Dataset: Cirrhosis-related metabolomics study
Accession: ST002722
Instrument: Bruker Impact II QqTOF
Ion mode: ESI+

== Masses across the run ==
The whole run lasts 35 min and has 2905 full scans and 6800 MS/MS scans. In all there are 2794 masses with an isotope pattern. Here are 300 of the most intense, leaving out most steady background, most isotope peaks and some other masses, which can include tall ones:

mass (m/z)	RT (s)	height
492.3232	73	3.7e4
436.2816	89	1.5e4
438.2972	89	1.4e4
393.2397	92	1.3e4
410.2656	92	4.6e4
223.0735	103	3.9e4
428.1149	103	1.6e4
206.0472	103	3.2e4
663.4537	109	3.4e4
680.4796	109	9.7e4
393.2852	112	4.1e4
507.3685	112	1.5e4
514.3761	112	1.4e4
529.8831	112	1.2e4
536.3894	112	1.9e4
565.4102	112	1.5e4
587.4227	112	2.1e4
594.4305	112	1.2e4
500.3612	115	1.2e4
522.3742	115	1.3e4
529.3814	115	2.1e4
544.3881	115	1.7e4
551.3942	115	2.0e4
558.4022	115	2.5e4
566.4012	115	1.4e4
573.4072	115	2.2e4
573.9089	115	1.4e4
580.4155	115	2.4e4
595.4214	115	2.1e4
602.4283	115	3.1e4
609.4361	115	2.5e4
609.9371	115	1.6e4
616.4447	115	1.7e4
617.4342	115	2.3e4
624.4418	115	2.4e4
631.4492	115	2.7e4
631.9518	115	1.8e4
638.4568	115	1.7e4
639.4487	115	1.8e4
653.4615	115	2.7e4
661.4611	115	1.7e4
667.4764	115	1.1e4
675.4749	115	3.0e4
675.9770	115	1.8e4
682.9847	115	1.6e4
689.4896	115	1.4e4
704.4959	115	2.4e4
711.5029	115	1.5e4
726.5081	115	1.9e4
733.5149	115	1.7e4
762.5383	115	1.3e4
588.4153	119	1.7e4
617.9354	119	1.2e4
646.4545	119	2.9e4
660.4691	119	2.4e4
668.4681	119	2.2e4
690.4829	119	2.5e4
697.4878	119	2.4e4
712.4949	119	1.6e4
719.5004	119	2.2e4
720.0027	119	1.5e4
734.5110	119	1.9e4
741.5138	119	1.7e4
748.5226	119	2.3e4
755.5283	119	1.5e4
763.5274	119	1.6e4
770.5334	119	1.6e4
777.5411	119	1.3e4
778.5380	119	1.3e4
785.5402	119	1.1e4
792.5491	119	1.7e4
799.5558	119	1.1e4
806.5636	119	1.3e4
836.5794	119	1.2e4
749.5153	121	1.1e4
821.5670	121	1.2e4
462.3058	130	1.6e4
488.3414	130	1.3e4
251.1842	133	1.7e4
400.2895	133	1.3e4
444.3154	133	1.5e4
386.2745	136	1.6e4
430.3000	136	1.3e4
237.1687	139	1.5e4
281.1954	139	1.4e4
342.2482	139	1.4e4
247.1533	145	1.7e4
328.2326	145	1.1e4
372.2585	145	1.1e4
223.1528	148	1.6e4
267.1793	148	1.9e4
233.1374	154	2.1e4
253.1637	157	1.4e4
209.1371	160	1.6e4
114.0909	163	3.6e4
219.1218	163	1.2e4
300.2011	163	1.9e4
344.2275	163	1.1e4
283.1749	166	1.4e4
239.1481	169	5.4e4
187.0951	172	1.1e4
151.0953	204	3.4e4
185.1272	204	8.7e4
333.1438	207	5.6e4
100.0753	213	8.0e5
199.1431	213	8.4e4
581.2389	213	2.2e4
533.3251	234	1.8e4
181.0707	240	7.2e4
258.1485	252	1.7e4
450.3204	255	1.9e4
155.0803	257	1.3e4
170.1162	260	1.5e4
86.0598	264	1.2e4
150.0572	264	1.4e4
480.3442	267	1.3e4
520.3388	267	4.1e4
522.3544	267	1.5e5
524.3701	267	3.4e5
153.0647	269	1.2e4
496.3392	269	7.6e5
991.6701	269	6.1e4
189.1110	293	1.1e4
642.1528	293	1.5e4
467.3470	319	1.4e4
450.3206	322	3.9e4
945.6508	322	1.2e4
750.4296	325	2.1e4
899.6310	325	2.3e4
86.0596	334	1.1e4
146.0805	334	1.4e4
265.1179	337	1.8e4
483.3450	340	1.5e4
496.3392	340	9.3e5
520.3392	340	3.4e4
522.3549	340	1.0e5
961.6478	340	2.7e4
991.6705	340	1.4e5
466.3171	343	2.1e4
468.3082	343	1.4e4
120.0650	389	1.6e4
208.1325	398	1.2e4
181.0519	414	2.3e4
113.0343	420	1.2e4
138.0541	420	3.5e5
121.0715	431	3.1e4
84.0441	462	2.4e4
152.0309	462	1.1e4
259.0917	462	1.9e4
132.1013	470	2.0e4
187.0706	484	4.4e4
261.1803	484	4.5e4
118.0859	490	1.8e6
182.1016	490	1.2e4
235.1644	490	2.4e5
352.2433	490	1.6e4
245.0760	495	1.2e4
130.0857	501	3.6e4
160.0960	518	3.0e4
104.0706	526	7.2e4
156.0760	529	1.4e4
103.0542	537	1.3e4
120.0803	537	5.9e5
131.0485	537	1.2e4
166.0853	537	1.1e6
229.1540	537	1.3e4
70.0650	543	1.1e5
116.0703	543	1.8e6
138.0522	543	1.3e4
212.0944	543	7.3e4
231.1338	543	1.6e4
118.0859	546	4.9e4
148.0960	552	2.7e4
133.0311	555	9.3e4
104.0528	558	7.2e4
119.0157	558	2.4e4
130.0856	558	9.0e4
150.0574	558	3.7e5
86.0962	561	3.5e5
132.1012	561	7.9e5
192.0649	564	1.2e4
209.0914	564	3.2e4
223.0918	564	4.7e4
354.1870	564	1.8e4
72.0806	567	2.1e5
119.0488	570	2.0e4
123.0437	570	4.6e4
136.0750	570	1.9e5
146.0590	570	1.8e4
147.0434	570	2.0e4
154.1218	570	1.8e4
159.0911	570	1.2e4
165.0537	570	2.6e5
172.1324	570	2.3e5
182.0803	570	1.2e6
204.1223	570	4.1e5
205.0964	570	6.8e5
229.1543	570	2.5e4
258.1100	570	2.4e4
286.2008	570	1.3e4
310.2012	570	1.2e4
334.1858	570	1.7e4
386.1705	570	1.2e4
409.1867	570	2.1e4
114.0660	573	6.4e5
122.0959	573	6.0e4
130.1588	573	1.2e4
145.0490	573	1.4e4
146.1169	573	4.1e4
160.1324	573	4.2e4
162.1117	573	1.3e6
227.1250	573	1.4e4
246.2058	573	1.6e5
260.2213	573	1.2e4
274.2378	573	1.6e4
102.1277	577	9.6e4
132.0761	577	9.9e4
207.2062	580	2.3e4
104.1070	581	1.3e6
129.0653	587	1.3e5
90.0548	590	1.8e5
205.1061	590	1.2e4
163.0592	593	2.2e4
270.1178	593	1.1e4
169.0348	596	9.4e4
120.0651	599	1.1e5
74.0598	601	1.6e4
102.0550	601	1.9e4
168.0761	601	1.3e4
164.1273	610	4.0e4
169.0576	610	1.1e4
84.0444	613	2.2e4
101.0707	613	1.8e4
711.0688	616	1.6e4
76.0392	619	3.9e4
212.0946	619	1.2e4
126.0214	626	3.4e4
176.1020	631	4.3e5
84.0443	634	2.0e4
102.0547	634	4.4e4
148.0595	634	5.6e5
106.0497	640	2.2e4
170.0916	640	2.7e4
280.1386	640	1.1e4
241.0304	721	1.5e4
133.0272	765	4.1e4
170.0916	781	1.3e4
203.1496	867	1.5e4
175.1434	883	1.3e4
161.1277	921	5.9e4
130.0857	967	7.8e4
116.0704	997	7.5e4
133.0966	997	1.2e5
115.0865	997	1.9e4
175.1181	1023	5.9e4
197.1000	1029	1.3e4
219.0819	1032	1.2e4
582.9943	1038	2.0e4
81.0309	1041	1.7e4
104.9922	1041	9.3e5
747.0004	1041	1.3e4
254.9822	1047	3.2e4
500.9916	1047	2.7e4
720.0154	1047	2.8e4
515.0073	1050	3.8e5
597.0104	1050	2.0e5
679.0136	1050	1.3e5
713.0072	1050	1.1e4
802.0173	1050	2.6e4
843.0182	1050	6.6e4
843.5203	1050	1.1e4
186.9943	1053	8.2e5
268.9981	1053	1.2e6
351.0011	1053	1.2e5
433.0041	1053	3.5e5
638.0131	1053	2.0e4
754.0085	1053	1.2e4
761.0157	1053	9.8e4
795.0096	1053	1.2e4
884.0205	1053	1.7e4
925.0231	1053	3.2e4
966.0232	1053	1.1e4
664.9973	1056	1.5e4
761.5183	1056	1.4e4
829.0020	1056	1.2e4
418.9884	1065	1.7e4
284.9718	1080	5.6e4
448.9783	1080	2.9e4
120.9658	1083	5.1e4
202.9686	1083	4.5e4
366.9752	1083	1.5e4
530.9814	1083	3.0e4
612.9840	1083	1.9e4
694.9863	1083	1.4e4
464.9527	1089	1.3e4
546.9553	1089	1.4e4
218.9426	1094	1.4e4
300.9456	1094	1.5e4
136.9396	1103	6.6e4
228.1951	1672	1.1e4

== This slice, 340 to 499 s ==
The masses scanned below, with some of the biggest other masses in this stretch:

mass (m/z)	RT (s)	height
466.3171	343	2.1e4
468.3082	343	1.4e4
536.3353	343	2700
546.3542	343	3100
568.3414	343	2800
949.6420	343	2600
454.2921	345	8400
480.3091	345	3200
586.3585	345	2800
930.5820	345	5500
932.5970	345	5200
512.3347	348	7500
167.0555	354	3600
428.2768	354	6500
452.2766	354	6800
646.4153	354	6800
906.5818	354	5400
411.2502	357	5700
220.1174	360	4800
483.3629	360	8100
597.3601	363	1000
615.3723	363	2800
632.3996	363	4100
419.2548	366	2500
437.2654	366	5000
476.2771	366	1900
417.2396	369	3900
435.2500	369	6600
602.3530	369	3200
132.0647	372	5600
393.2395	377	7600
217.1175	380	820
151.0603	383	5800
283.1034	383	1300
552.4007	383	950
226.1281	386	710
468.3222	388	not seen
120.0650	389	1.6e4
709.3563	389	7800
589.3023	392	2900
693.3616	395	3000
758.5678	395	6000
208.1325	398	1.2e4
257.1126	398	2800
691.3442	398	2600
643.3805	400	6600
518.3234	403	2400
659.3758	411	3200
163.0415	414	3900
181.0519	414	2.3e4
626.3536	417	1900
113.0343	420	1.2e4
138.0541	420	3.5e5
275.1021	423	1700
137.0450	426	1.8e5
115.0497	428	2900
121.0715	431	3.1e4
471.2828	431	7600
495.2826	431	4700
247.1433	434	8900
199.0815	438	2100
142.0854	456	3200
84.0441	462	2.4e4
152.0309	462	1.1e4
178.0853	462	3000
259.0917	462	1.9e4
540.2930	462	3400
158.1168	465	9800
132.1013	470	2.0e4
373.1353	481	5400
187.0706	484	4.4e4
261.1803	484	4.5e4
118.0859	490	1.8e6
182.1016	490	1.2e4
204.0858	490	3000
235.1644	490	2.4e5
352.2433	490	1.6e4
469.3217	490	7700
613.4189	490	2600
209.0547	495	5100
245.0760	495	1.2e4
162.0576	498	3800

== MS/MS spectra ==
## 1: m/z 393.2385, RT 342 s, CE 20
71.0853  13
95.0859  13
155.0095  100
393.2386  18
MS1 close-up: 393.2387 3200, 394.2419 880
The ion is C19H38O6P+. This scan alone may not settle the call.
Possible structures for C19H37O6P [M+H]+ (probability):
- CPA(16:0/0:0), CCCCCCCCCCCCCCCC(=O)OCC1COP(=O)(O)O1, p=0.44
- not listed, p=0.56
Peak assignments:
- 393.2386: C19H38O6P+ (precursor)
- 155.0095: C3H8O5P+
- 95.0859: C7H11+
- 71.0853: C5H11+

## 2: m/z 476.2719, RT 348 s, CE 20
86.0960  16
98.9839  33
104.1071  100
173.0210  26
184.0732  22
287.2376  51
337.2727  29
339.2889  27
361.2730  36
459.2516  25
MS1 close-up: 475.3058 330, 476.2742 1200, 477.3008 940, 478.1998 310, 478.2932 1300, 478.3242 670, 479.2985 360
A weak lead: LPE 16:0, C21H44NO7P, [M+Na]+. This ion alone may not settle the call.
Peak assignments:
- 459.2516: C21H41NaO7P+
- 339.2889: C19H40NaO3+
- 337.2727: C19H38NaO3+
- 287.2376: C20H31O+
- 104.1071: C5H14NO+
- 86.0960: C5H12N+

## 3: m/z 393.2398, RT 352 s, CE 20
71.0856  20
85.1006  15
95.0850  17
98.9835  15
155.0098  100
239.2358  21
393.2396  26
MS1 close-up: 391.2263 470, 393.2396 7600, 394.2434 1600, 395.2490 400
The ion is C19H38O6P+.
Possible structures for C19H37O6P [M+H]+ (probability):
- CPA(16:0/0:0), CCCCCCCCCCCCCCCC(=O)OCC1COP(=O)(O)O1, p=0.46
- not listed, p=0.54
Peak assignments:
- 393.2396: C19H38O6P+ (precursor)
- 239.2358: C16H31O+
- 155.0098: C3H8O5P+
- 98.9835: H4O4P+
- 95.0850: C7H11+
- 85.1006: C6H13+
- 71.0856: C5H11+

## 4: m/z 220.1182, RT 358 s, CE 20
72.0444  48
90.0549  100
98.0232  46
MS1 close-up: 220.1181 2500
Tentatively pantothenic acid, CC(C)(CO)C(O)C(=O)NCCC(=O)O (C9H17NO5, [M+H]+).
Possible structures for C9H17NO5 [M+H]+ (probability):
- pantothenic acid, CC(C)(CO)C(O)C(=O)NCCC(=O)O, p=0.64
- 3-[(2,4-dihydroxy-4-methylpentanoyl)amino]propanoic acid, CC(C)(O)CC(O)C(=O)NCCC(=O)O, p=0.03
- 3-[(3,5-dihydroxy-3-methylpentanoyl)amino]propanoic acid, CC(O)(CCO)CC(=O)NCCC(=O)O, p=0.03
- not listed, p=0.30
Peak assignments:
- 98.0232: C4H4NO2+
- 90.0549: C3H8NO2+
- 72.0444: C3H6NO+

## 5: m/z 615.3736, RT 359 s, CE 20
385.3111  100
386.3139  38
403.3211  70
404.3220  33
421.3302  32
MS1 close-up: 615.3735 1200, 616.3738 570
C32H55O11+; most likely C32H54O11 as [M+H]+. No structure assigned.
Peak assignments:
- 421.3302: C26H45O4+
- 403.3211: C26H43O3+
- 385.3111: C26H41O2+

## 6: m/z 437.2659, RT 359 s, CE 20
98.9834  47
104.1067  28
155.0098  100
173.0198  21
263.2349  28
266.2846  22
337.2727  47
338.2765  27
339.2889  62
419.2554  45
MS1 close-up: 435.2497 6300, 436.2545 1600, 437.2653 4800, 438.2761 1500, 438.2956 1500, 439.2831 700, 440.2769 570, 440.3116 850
C21H42O7P+; most likely C21H41O7P as [M+H]+. No structure assigned.
Peak assignments:
- 419.2554: C21H40O6P+
- 339.2889: C21H39O3+
- 337.2727: C21H37O3+
- 263.2349: C18H31O+
- 173.0198: C3H10O6P+
- 155.0098: C3H8O5P+
- 98.9834: H4O4P+

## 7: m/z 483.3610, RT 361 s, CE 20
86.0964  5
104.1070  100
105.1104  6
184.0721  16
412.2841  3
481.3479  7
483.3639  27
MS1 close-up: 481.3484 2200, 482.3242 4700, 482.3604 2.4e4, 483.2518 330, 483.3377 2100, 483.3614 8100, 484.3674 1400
Probably LPC O-16:0, C24H52NO6P, as [M+H]+. The selected precursor is its M+1 isotope peak.

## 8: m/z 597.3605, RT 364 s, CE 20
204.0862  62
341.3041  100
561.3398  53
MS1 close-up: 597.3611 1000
Tentative composition C32H53O10+. This ion alone may not settle the call.
Peak assignments:
- 561.3398: C32H49O8+
- 341.3041: C21H41O3+

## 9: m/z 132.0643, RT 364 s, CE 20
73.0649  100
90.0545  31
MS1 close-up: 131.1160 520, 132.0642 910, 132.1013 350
C5H10NO3+; most likely C5H9NO3 as [M+H]+. No structure assigned.
Possible structures for C5H9NO3 [M+H]+ (probability):
- N-Acetyl-beta-alanine, CC(=O)NCCC(=O)O, p=0.11
- 2-(1-hydroxyethenylamino)propanoic acid, C=C(O)NC(C)C(=O)O, p=0.06
- not listed, p=0.83
Peak assignments:
- 90.0545: C3H8NO2+
- 73.0649: C4H9O+

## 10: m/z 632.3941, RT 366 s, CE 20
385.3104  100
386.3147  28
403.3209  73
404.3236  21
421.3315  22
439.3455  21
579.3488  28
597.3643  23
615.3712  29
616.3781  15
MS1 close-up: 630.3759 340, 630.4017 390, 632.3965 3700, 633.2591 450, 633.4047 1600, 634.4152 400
Elutes with scan 5, and the two masses fit one molecule, C32H54O11, as [M+H]+ there and [M+NH4]+ here. The ion is then C32H58NO11+.
Peak assignments:
- 615.3712: C32H55O11+
- 597.3643: C32H53O10+
- 579.3488: C32H51O9+
- 421.3315: C26H45O4+
- 403.3209: C26H43O3+

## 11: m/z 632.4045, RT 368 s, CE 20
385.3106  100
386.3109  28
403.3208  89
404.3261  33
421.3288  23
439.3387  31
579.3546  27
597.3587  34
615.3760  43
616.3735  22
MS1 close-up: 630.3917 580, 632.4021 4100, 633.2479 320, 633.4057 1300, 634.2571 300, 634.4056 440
Elutes with scan 5, and the two masses fit one molecule, C32H54O11, as [M+H]+ there and [M+NH4]+ here. That would make the ion C32H58NO11+.
Peak assignments:
- 616.3735: C31H54NO11+
- 615.3760: C32H55O11+
- 597.3587: C32H53O10+
- 579.3546: C32H51O9+
- 439.3387: C26H47O5+
- 421.3288: C26H45O4+
- 403.3208: C26H43O3+

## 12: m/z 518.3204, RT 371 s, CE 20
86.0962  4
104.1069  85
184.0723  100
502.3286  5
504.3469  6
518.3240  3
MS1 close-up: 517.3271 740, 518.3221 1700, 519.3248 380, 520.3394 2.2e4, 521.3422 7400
C26H49NO7P+; most likely C26H48NO7P as [M+H]+. No structure assigned. Class: Glycerophospholipids.
Peak assignments:
- 518.3240: C26H49NO7P+ (precursor)
- 184.0723: C5H15NO4P+
- 104.1069: C5H14NO+
- 86.0962: C5H12N+

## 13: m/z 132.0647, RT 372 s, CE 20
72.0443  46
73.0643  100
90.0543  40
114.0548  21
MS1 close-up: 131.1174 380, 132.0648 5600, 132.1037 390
C5H10NO3+; most likely C5H9NO3 as [M+H]+. No structure assigned.
Possible structures for C5H9NO3 [M+H]+ (probability):
- N-Acetyl-beta-alanine, CC(=O)NCCC(=O)O, p=0.08
- N-acetylalanine, CC(=O)NC(C)C(=O)O, p=0.04
- not listed, p=0.88
Peak assignments:
- 114.0548: C5H8NO2+
- 90.0543: C3H8NO2+
- 73.0643: C4H9O+
- 72.0443: C3H6NO+

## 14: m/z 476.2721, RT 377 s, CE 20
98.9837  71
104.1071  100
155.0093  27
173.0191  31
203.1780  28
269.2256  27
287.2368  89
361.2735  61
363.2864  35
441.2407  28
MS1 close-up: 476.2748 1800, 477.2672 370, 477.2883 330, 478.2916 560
Tentative composition C23H43NO7P+. This scan alone may not settle the call.
Peak assignments:
- 441.2407: C23H38O6P+
- 287.2368: C20H31O+
- 269.2256: C20H29+
- 203.1780: C15H23+
- 173.0191: C3H10O6P+
- 155.0093: C3H8O5P+
- 98.9837: H4O4P+

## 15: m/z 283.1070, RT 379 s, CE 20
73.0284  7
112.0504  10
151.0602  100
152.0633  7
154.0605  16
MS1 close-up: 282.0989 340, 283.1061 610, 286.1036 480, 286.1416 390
C11H15N4O5+; most likely C11H14N4O5 as [M+H]+. No structure assigned.
Possible structures for C11H14N4O5 [M+H]+ (probability):
- 6-O-methylinosine, COc1ncnc2c1ncn2C1OC(CO)C(O)C1O, p=0.10
- 1-Methylinosine, Cn1cnc2c(ncn2C2OC(CO)C(O)C2O)c1=O, p=0.09
- not listed, p=0.81
Peak assignments:
- 154.0605: C6H8N3O2+
- 112.0504: C4H6N3O+
- 73.0284: C3H5O2+

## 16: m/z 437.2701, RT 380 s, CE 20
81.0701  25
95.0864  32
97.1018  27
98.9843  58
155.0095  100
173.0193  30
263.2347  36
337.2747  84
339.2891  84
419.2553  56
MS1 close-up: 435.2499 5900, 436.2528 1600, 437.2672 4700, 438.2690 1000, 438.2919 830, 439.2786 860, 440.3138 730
C21H42O7P+; most likely C21H41O7P as [M+H]+. No structure assigned. Class: Glycerophospholipids.
Peak assignments:
- 419.2553: C21H40O6P+
- 339.2891: C21H39O3+
- 337.2747: C21H37O3+
- 263.2347: C18H31O+
- 173.0193: C3H10O6P+
- 155.0095: C3H8O5P+
- 98.9843: H4O4P+
- 97.1018: C7H13+
- 95.0864: C7H11+
- 81.0701: C6H9+

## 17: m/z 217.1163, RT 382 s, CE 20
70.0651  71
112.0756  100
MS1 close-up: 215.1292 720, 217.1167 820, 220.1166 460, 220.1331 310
[M+H]+ of C9H16N2O4, probably 2,5-Bis(acetylamino)pentanoic acid, CC(=O)NCCCC(NC(C)=O)C(=O)O. This scan alone may not settle the call.
Possible structures for C9H16N2O4 [M+H]+ (probability):
- 2,5-Bis(acetylamino)pentanoic acid, CC(=O)NCCCC(NC(C)=O)C(=O)O, p=0.81
- not listed, p=0.19
Peak assignments:
- 112.0756: C6H10NO+
- 70.0651: C4H8N+

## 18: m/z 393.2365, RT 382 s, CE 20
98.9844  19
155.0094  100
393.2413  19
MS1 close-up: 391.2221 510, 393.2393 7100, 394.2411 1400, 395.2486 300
The ion is C19H38O6P+.
Peak assignments:
- 393.2413: C19H38O6P+ (precursor)
- 155.0094: C3H8O5P+
- 98.9844: H4O4P+

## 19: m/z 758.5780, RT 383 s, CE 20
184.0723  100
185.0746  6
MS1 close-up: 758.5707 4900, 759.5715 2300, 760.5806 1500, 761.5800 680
C42H81NO8P+; most likely C42H80NO8P as [M+H]+. No structure assigned.
Peak assignments:
- 184.0723: C5H15NO4P+

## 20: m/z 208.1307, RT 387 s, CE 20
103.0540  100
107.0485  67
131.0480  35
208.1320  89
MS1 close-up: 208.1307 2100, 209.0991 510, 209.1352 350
Tentative composition C12H18NO2+.
Peak assignments:
- 208.1320: C12H18NO2+ (precursor)
- 131.0480: C9H7O+
- 107.0485: C7H7O+
- 103.0540: C8H7+

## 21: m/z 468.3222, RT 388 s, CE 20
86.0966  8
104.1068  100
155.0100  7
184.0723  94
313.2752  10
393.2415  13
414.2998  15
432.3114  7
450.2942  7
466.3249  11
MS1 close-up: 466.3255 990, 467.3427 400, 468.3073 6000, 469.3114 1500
Tentative composition C23H51NO4PS+.
Possible structures (probability):
- CCCCCCCCCCCCCCCCSCCOP(=O)([O-])OCC[N+](C)(C)C as [M+H]+, p=0.17
- CCCCCCCCCCCCCCCSCCCOP(=O)(O)OCC[N+](C)(C)C as [M+H]+, p=0.06
- not listed, p=0.77
Peak assignments:
- 184.0723: C5H15NO4P+
- 104.1068: C5H14NO+
- 86.0966: C5H12N+

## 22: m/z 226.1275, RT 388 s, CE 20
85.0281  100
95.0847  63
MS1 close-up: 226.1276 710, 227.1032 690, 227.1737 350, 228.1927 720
Tentatively Eleutheroside C, CCOC1OC(CO)C(O)C(O)C1O or a related isomer (C8H16O6, [M+NH4]+). This scan alone may not settle the call.
Peak assignments:
- 95.0847: C7H11+
- 85.0281: C4H5O2+

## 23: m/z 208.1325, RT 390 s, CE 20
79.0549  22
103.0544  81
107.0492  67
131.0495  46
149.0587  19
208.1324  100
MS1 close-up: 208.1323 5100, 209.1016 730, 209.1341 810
The ion is C12H18NO2+.
Peak assignments:
- 208.1324: C12H18NO2+ (precursor)
- 149.0587: C9H9O2+
- 131.0495: C9H7O+
- 107.0492: C7H7O+
- 103.0544: C8H7+
- 79.0549: C6H7+

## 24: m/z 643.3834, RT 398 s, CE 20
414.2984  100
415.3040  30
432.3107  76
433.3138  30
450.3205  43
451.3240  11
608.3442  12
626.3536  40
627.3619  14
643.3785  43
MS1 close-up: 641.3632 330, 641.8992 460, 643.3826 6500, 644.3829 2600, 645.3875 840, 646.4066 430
C32H55N2O11+; most likely C32H51NO11 as [M+NH4]+. No structure assigned. Class: Steroids and steroid derivatives.
Possible structures for C32H51NO11 [M+NH4]+ (probability):
- Glycochenodeoxycholic acid 3-glucuronide, CC(CCC(=O)NCC(=O)O)C1CCC2C3C(O)CC4CC(OC5OC(C(=O)O)C(O)C(O)C5O)CCC4(C)C3CCC12C, p=0.50
- CC(CCC(=O)NCC(=O)O)C1CCC2C3CCC4CC(OC5OC(C(=O)O)C(O)C(O)C5O)CCC4(C)C3CC(O)C12C (in silico), p=0.03
- not listed, p=0.47
Peak assignments:
- 643.3785: C32H55N2O11+ (precursor)
- 626.3536: C32H52NO11+
- 608.3442: C32H50NO10+
- 450.3205: C26H44NO5+
- 432.3107: C26H42NO4+
- 414.2984: C26H40NO3+

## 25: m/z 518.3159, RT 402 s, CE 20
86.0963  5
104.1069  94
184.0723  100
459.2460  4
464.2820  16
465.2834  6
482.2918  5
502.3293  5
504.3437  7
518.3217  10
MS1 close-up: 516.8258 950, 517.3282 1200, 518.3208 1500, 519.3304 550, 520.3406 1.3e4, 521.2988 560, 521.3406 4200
C26H49NO7P+; most likely C26H48NO7P as [M+H]+. No structure assigned.
Peak assignments:
- 518.3217: C26H49NO7P+ (precursor)
- 459.2460: C23H40O7P+
- 184.0723: C5H15NO4P+
- 104.1069: C5H14NO+
- 86.0963: C5H12N+

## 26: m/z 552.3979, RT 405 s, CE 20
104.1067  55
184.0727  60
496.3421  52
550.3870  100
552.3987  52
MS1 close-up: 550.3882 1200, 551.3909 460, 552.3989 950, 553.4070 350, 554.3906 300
Tentative composition C28H59NO7P+.
Peak assignments:
- 552.3987: C28H59NO7P+ (precursor)
- 496.3421: C24H51NO7P+
- 184.0727: C5H15NO4P+
- 104.1067: C5H14NO+

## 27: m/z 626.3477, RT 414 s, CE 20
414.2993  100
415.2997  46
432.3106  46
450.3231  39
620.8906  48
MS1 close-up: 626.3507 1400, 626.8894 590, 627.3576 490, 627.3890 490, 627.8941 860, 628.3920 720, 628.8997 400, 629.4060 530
C32H52NO11+; most likely C32H51NO11 as [M+H]+. No structure assigned. Class: Steroids and steroid derivatives.
Possible structures for C32H51NO11 [M+H]+ (probability):
- CC(CCC(=O)NCC(=O)O)C1CCC2C3CCC4CC(OC5OC(C(=O)O)C(O)C(O)C5O)CCC4(C)C3CC(O)C12C (in silico), p=0.17
- Glycochenodeoxycholic acid 3-glucuronide, CC(CCC(=O)NCC(=O)O)C1CCC2C3C(O)CC4CC(OC5OC(C(=O)O)C(O)C(O)C5O)CCC4(C)C3CCC12C, p=0.15
- not listed, p=0.68
Peak assignments:
- 450.3231: C26H44NO5+
- 432.3106: C26H42NO4+
- 414.2993: C26H40NO3+

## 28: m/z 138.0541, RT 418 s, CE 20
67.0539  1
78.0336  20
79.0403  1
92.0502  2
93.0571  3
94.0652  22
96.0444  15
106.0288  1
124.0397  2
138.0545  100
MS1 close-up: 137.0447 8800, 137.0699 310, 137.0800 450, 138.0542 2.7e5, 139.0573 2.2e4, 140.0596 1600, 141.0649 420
The ion is C7H8NO2+.
Peak assignments:
- 138.0545: C7H8NO2+ (precursor)
- 124.0397: C6H6NO2+
- 106.0288: C6H4NO+
- 96.0444: C5H6NO+
- 94.0652: C6H8N+
- 92.0502: C6H6N+
- 78.0336: C5H4N+
- 67.0539: C5H7+

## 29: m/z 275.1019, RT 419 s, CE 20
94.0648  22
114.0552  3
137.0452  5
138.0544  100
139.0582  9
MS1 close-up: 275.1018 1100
Tentative composition C14H15N2O4+.
Peak assignments:
- 138.0544: C7H8NO2+
- 94.0648: C6H8N+

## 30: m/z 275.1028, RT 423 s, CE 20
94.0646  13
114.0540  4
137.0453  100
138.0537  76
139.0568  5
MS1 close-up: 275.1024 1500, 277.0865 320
Tentative composition C14H15N2O4+. This ion alone may not settle the call.
Peak assignments:
- 138.0537: C7H8NO2+
- 94.0646: C6H8N+

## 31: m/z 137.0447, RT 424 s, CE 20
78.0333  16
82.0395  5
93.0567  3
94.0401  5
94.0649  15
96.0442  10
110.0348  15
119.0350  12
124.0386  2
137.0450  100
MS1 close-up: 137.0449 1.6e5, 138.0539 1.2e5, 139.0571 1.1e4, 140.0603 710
C5H5N4O+; most likely C5H4N4O as [M+H]+. No structure assigned.
Possible structures for C5H4N4O [M+H]+ (probability):
- Hypoxanthine, Oc1ncnc2nc[nH]c12, p=0.22
- Allopurinol, Oc1ncnc2n[nH]cc12, p=0.07
- not listed, p=0.71
Peak assignments:
- 137.0450: C5H5N4O+ (precursor)
- 119.0350: C5H3N4+
- 110.0348: C4H4N3O+
- 94.0401: C4H4N3+
- 82.0395: C3H4N3+

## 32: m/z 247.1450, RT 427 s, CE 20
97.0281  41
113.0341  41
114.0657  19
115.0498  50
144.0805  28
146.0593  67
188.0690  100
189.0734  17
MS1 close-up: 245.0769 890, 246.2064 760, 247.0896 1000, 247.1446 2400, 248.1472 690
Tentative composition C14H19N2O2+.
Peak assignments:
- 188.0690: C11H10NO2+
- 146.0593: C9H8NO+
- 144.0805: C10H10N+
- 115.0498: C4H7N2O2+
- 113.0341: C4H5N2O2+
- 97.0281: C5H5O2+

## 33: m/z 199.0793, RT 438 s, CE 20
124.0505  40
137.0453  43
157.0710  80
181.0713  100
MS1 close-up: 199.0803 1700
Tentatively 5-Acetylamino-6-amino-3-methyluracil, CC(=O)Nc1c(N)[nH]c(=O)n(C)c1=O (C7H10N4O3, [M+H]+).
Possible structures for C7H10N4O3 [M+H]+ (probability):
- 5-Acetylamino-6-amino-3-methyluracil, CC(=O)Nc1c(N)[nH]c(=O)n(C)c1=O, p=0.58
- 6-amino-5[N-methylformylamino]-1-methyluracil, CC(=O)Nc1c(O)nc(=O)n(C)c1N, p=0.06
- not listed, p=0.36
Peak assignments:
- 181.0713: C7H9N4O2+
- 157.0710: C5H9N4O2+
- 137.0453: C5H5N4O+
- 124.0505: C5H6N3O+

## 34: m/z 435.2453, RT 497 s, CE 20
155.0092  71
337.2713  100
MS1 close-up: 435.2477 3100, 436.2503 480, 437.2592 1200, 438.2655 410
A weak lead: LPA 18:2, C21H39O7P, [M+H]+. This scan alone may not settle the call.
Peak assignments:
- 337.2713: C21H37O3+
- 155.0092: C3H8O5P+

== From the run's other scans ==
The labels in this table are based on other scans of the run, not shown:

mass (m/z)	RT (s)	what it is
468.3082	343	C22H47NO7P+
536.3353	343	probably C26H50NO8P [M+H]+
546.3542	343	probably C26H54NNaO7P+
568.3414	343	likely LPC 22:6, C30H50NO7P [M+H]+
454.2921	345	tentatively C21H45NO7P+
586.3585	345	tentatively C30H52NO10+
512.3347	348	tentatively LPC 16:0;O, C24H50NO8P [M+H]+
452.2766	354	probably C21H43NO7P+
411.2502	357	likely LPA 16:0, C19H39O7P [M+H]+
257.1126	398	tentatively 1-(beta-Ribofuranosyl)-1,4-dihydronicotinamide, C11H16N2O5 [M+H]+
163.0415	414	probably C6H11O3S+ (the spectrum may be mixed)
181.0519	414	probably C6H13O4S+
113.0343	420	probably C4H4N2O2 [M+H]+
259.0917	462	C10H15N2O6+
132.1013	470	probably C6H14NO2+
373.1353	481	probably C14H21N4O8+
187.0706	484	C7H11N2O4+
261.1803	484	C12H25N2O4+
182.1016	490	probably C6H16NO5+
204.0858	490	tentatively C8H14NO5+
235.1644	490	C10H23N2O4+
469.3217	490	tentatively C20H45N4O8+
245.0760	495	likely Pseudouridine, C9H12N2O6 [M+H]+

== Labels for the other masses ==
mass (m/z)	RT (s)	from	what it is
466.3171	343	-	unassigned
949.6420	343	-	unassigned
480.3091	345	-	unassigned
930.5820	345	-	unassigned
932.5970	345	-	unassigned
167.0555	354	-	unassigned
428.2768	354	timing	probably [M+NH4]+ of the molecule that gives 411.2502 (likely LPA 16:0)
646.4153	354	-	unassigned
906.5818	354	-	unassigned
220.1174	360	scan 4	tentatively pantothenic acid, C9H17NO5 [M+H]+
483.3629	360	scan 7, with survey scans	probably an isotope peak of 482.3601
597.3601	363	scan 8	tentatively C32H53O10+
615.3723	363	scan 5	probably C32H54O11 [M+H]+
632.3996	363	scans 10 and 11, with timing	probably [M+NH4]+ of the molecule that gives 615.3723 (C32H54O11)
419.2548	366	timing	probably [M+H-H2O]+ of the molecule that gives 437.2654 (C21H41O7P)
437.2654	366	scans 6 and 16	probably C21H41O7P [M+H]+
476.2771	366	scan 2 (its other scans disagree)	tentatively LPE 16:0, C21H44NO7P [M+Na]+
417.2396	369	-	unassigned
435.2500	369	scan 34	tentatively LPA 18:2, C21H39O7P [M+H]+
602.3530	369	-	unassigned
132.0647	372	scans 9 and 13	probably C5H9NO3 [M+H]+
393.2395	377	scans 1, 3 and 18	probably C19H38O6P+
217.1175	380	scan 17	likely 2,5-Bis(acetylamino)pentanoic acid, C9H16N2O4 [M+H]+
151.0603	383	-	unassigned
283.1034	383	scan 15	probably C11H14N4O5 [M+H]+
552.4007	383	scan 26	tentatively C28H59NO7P+
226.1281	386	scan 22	tentatively Eleutheroside C or an isomer, C8H16O6 [M+NH4]+
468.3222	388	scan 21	tentatively C23H51NO4PS+ (not in the survey scan, so doubtful)
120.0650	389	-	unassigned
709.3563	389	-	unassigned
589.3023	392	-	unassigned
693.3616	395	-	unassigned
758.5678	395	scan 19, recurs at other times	probably C42H80NO8P [M+H]+ (perhaps background, or a peak's tail)
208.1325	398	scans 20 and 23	tentatively C12H18NO2+
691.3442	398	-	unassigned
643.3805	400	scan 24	probably C32H51NO11 [M+NH4]+
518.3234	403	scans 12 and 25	probably C26H48NO7P [M+H]+
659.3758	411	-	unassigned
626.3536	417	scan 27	probably C32H51NO11 [M+H]+
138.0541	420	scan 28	C7H8NO2+
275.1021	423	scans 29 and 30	tentatively C14H15N2O4+
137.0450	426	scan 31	probably C5H4N4O [M+H]+
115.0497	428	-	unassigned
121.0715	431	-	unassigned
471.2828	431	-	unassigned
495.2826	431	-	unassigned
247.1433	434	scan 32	tentatively C14H19N2O2+
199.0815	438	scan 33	tentatively 5-Acetylamino-6-amino-3-methyluracil, C7H10N4O3 [M+H]+
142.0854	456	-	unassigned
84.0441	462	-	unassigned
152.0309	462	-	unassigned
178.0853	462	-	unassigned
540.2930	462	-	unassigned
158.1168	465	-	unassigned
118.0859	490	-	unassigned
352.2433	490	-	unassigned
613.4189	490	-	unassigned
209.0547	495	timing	probably [M+H-2H2O]+ of the molecule that gives 245.0760 (likely Pseudouridine)
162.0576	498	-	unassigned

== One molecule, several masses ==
- At 357 s, 2 masses probably come from one molecule, likely LPA 16:0 (C19H39O7P): 411.2502 [M+H]+ and 428.2768 [M+NH4]+.
- At 363 s, 2 masses probably come from one molecule, C32H54O11: 615.3723 [M+H]+ and 632.3996 [M+NH4]+.
- At 366 s, 2 masses probably come from one molecule, C21H41O7P: 437.2654 [M+H]+ and 419.2548 [M+H-H2O]+.
- At 495 s, 2 masses probably come from one molecule, likely Pseudouridine (C9H12N2O6): 245.0760 [M+H]+ and 209.0547 [M+H-2H2O]+.